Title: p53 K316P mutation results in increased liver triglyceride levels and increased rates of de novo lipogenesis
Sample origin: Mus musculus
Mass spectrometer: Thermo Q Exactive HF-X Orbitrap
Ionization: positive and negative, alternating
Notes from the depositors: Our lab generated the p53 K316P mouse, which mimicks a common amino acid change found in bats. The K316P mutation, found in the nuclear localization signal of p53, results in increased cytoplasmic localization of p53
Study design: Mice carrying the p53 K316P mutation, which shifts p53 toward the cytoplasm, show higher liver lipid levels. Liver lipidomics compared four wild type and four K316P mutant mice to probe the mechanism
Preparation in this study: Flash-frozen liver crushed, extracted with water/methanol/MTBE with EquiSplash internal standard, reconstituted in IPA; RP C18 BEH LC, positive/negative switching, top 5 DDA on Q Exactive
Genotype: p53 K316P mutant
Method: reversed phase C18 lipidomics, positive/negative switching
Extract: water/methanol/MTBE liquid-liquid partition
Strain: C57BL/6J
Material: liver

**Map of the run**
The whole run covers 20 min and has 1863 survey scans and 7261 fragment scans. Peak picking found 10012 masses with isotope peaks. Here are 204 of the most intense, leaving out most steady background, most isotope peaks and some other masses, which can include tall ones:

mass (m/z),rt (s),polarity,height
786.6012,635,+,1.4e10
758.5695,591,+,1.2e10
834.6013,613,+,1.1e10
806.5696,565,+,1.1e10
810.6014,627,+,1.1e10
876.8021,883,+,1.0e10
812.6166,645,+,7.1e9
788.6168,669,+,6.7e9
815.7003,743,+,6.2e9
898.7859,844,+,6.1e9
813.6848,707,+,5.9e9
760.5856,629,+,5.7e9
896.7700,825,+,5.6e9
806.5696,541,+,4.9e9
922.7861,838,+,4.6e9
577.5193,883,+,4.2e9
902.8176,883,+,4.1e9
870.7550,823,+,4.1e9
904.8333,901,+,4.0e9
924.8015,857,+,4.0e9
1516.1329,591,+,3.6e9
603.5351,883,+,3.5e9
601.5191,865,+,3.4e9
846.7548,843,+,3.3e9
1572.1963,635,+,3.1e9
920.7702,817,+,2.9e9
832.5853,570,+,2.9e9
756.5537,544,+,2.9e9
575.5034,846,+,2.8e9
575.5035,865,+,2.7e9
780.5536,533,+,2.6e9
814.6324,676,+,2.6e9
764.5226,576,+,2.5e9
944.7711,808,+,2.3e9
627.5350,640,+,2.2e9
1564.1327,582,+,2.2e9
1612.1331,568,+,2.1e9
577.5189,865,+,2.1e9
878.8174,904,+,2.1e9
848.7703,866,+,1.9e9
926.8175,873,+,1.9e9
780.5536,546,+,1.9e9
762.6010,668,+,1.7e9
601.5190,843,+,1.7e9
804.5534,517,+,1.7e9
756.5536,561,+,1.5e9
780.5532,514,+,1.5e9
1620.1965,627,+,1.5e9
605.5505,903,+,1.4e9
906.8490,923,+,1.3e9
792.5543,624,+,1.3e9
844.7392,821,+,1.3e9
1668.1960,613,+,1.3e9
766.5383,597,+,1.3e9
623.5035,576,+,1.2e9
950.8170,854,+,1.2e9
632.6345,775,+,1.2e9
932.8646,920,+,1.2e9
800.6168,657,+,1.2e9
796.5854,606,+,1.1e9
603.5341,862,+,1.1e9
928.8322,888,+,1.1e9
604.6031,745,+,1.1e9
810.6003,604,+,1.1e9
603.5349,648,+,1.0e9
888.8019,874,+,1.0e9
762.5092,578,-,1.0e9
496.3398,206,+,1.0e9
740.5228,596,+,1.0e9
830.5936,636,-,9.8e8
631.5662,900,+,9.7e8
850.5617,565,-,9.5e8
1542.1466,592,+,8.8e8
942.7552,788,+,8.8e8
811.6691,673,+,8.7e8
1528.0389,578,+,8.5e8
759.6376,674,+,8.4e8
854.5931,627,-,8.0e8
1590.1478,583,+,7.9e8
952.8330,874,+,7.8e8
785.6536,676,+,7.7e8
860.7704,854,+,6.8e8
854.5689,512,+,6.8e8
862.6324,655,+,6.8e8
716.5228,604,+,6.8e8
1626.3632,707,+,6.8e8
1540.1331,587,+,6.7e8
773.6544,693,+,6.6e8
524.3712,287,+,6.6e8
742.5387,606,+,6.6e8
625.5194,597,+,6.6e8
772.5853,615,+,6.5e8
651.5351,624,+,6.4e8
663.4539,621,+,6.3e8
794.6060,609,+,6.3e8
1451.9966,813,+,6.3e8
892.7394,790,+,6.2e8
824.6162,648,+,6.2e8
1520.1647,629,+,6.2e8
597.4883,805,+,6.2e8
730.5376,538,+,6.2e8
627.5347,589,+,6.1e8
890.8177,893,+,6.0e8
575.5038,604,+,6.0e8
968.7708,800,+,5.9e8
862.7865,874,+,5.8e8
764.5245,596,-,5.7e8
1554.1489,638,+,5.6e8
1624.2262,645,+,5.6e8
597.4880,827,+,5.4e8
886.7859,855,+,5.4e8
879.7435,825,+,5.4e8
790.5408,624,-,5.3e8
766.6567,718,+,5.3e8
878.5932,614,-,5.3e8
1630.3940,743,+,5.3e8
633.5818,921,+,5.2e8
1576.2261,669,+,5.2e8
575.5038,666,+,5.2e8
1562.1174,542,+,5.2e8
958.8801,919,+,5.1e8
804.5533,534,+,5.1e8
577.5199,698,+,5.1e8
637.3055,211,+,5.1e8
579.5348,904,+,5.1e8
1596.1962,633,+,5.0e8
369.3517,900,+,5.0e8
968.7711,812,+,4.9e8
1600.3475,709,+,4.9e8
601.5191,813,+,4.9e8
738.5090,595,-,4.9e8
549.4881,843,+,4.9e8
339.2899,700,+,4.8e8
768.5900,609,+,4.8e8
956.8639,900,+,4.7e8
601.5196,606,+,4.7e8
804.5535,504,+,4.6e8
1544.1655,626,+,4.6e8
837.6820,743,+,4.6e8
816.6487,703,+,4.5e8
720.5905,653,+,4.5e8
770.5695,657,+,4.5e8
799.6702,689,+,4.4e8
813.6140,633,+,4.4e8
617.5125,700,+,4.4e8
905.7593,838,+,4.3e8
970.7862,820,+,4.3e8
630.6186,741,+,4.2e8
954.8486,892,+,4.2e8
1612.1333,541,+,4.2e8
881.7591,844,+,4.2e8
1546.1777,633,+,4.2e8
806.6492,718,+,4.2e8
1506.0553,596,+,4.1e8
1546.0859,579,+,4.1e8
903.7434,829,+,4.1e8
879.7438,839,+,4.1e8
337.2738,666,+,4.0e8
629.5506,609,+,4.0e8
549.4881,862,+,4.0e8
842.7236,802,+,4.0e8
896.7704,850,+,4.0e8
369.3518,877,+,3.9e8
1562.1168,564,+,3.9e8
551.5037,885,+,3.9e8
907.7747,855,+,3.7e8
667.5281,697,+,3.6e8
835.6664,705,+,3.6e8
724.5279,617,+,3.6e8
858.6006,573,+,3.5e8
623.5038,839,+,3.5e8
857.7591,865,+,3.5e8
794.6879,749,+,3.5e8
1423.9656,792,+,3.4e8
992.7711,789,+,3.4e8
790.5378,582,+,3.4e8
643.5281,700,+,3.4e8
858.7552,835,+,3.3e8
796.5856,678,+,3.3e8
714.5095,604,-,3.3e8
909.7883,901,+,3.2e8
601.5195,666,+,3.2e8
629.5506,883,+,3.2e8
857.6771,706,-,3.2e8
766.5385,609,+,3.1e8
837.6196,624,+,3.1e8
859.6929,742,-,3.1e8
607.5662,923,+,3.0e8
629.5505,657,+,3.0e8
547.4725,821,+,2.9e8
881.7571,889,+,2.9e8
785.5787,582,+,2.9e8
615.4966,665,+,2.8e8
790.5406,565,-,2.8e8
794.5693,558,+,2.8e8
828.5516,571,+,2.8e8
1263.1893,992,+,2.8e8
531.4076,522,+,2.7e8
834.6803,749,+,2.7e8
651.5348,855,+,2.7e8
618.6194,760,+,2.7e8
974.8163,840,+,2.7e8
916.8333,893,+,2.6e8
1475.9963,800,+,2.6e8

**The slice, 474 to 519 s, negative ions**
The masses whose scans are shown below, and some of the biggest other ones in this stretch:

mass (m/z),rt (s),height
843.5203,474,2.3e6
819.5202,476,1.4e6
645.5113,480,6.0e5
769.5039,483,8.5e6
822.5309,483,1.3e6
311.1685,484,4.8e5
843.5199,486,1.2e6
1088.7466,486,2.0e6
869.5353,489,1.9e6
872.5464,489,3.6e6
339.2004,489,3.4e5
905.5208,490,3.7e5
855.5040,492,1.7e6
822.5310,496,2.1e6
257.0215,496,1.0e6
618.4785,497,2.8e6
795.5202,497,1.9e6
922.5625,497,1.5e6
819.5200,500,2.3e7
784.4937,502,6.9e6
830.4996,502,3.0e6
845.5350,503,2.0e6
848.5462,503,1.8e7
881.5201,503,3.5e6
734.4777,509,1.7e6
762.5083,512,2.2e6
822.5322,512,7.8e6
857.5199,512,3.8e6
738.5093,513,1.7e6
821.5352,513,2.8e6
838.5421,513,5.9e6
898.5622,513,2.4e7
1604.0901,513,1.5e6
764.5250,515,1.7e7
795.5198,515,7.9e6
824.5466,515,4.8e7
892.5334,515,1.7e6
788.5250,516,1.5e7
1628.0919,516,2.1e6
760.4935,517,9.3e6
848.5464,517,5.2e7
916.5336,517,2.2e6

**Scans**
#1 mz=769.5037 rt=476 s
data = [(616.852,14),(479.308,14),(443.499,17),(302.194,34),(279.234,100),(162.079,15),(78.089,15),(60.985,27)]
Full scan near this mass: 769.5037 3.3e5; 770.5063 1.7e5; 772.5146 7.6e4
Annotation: Ion C42H74O10P-, likely [M-H]- of C42H75O10P; structure open. Class: Glycerophospholipids.
Annotated peaks:
  279.234 C18H31O2-

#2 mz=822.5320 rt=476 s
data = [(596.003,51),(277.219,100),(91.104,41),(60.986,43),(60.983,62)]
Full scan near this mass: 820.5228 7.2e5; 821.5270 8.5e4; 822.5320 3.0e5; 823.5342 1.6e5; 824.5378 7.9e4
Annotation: Tentative composition C45H77NO10P-. This scan alone may not settle the call. Much of the strong signal is not assigned to this ion.

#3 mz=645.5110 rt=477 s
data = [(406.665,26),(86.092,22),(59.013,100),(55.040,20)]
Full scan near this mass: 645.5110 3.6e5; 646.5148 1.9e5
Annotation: Tentative composition C40H69O6-.

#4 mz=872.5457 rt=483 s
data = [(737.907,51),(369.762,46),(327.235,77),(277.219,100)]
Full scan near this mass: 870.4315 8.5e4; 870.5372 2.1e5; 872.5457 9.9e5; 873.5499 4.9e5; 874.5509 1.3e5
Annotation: Probably PC 40:9, C48H78NO8P, as [M+HCOO]-.
Annotated peaks:
  277.219 C18H29O2-
  327.235 C22H31O2-

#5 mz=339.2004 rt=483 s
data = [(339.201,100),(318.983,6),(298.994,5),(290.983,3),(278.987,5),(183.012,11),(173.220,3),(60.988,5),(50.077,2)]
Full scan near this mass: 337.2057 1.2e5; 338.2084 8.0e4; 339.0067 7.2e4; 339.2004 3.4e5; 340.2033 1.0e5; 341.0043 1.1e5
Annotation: Ion C19H31O3S-, likely [M-H]- of C19H32O3S; structure open.

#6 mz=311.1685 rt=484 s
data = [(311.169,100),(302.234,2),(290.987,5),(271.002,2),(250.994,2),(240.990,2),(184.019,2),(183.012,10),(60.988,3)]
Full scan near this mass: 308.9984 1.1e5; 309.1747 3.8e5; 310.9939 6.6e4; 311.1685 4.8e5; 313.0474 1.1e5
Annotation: Ion C17H27O3S-, likely [M-H]- of C17H28O3S; structure open.

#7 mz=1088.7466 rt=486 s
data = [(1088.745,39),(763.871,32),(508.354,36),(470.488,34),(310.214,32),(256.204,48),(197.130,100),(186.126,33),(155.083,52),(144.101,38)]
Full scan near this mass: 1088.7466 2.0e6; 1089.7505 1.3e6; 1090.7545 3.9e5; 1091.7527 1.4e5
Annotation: Ion C55H98N11O11-, likely [M-H]- of C55H99N11O11; structure open.
Annotated peaks:
  155.083 C7H11N2O2-
  186.126 C8H16N3O2-
  197.130 C10H17N2O2-
  256.204 C13H26N3O2-
  310.214 C16H28N3O3-
  470.488 C34H62-•
  1088.745 C55H98N11O11- (precursor)
Chance of each structure for C55H99N11O11 [M-H]-:
  16% CCC1NC(=O)CN(C)C(=O)C(C(C)C)N(C)C(=O)C(CC(C)C)N(C)C(=O)C(CC(C)C)N(C)C(=O)C(C)NC(=O)C(C)NC(=O)C(CC(C)C)N(C)C(=O)C(C(C)C)NC(=O)C(CC(C)C)N(C)C(=O)CN(C)C1=O
  84% not listed

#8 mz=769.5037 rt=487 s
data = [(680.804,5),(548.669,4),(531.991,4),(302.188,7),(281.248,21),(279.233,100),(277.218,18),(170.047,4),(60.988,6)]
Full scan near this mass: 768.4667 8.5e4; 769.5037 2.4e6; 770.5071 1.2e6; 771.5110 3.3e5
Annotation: Ion C42H74O10P-, likely [M-H]- of C42H75O10P; structure open. Class: Glycerophospholipids. This scan alone may not settle the call.
Annotated peaks:
  277.218 C18H29O2-
  279.233 C18H31O2-

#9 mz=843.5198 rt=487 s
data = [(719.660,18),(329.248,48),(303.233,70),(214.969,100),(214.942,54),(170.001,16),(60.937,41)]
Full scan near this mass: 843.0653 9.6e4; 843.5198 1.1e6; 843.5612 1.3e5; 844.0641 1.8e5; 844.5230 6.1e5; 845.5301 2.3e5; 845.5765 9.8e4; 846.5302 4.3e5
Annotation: Tentative composition C48H76O10P-. Much of the strong signal is not assigned to this ion.

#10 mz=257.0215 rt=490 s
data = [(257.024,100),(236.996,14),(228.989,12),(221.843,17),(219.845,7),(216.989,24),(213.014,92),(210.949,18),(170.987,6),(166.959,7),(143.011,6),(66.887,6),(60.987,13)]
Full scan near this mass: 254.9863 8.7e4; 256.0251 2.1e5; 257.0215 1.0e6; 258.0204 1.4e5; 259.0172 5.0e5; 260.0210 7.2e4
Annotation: Reads as nickel adduct ion (NiC6H16N2O3Cl-).

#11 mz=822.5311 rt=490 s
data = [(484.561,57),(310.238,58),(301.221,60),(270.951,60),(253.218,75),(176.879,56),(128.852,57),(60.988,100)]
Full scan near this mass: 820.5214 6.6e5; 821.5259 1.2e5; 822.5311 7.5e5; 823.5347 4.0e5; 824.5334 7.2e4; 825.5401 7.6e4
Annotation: Tentative composition C45H77NO10P-. Much of the strong signal is not assigned to this ion.

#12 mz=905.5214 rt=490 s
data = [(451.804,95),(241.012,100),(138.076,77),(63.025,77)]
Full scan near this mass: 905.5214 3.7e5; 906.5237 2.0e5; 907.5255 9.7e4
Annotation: Tentatively the lipid PI 40:8 (C49H79O13P, [M-H]-).
Annotated peaks:
  63.025 C5H3-
  241.012 C6H10O8P-

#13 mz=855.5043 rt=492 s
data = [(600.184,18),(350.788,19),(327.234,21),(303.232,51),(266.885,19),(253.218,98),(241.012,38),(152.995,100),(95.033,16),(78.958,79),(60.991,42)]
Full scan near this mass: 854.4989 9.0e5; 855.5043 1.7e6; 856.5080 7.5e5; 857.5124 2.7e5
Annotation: PI 16:1_20:4, C45H77O13P, [M-H]-; phosphatidylinositol by its class-specific fragments.
Annotated peaks:
  253.218 C16H29O2-
  327.234 C22H31O2-

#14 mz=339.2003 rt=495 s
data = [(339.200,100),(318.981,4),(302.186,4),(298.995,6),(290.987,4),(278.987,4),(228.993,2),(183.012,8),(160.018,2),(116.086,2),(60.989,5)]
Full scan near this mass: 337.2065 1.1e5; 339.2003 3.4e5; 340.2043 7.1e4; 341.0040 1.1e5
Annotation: Ion C19H31O3S-, likely [M-H]- of C19H32O3S; structure open.

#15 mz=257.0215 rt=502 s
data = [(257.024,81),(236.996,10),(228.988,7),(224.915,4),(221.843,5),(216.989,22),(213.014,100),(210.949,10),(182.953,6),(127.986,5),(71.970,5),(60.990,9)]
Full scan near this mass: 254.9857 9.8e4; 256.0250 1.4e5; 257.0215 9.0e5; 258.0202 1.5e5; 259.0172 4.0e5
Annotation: Reads as nickel adduct ion (NiC6H16N2O3Cl-). This scan alone may not settle the call.

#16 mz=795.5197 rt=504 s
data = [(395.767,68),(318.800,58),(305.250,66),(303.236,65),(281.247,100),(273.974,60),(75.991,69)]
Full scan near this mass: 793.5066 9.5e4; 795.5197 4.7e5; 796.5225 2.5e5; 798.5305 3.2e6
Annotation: Tentative composition C44H76O10P-.

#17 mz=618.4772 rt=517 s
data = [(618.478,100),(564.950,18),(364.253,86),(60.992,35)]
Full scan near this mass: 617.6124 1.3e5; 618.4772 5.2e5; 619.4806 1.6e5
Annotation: Ion C34H68NO6S-, likely [M-H]- of C34H69NO6S; structure open. Class: Fatty Acyls. This scan alone may not settle the call.
Annotated peaks:
  364.253 C18H38NO4S-
  618.478 C34H68NO6S- (precursor)
Chance of each structure for C34H69NO6S [M-H]-:
  35% Sulfobacin A, CC(C)CCCCCCCCCCCC(O)CC(=O)NC(CS(=O)(=O)O)C(O)CCCCCCCCCCCC(C)C
  65% not listed

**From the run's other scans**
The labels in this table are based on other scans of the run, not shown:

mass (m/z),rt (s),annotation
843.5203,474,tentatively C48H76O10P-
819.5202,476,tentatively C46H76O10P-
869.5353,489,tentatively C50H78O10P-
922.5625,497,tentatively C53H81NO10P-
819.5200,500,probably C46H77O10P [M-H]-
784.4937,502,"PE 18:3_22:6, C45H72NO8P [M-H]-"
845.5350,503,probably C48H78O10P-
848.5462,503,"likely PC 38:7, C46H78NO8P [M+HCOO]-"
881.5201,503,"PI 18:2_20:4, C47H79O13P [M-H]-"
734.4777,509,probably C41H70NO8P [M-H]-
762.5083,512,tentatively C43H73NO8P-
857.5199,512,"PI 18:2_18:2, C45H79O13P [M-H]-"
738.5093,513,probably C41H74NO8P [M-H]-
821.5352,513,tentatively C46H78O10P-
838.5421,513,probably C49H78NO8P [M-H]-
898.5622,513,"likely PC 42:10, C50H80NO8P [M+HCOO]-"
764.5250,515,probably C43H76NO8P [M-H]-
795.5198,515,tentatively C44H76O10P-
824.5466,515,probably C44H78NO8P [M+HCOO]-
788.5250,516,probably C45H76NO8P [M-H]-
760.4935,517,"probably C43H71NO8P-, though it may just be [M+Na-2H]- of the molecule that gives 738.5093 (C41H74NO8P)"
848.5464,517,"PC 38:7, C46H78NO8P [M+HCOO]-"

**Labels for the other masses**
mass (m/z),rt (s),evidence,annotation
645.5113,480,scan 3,tentatively C40H69O6-
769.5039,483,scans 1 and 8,probably C42H75O10P [M-H]-
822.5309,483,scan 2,tentatively C45H77NO10P- (the spectrum may be mixed)
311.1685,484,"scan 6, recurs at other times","probably C17H28O3S [M-H]- (perhaps background, or a peak's tail)"
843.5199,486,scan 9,tentatively C48H76O10P- (the spectrum may be mixed)
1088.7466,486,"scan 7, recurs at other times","probably C55H99N11O11 [M-H]- (perhaps background, or a peak's tail)"
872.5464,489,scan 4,"likely PC 40:9, C48H78NO8P [M+HCOO]-"
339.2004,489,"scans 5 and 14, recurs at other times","probably C19H32O3S [M-H]- (perhaps background, or a peak's tail)"
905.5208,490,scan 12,"tentatively PI 40:8, C49H79O13P [M-H]-"
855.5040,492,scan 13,"PI 16:1_20:4, C45H77O13P [M-H]-"
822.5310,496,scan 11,tentatively C45H77NO10P- (the spectrum may be mixed)
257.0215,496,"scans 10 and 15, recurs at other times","probably a nickel adduct ion (perhaps background, or a peak's tail)"
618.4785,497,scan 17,probably C34H69NO6S [M-H]-
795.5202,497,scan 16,tentatively C44H76O10P-
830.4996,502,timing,probably [M+HCOO]- of the molecule that gives 784.4937 (PE 18:3_22:6)
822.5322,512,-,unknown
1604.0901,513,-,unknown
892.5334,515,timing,probably [M+HCOO+HCOONa]- of the molecule that gives 824.5466 (C44H78NO8P)
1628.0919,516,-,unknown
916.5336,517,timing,probably [M+HCOO+HCOONa]- of the molecule that gives 848.5464 (PC 38:7)

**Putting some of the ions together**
- At 502 s, 2 masses probably come from one molecule, PE 18:3_22:6 (C45H72NO8P): 784.4937 [M-H]- and 830.4996 [M+HCOO]-.
- At 515 s, 2 masses probably come from one molecule, C44H78NO8P: 824.5466 [M+HCOO]- and 892.5334 [M+HCOO+HCOONa]-.
- At 517 s, 2 masses probably come from one molecule, PC 38:7 (C46H78NO8P): 848.5464 [M+HCOO]- and 916.5336 [M+HCOO+HCOONa]-.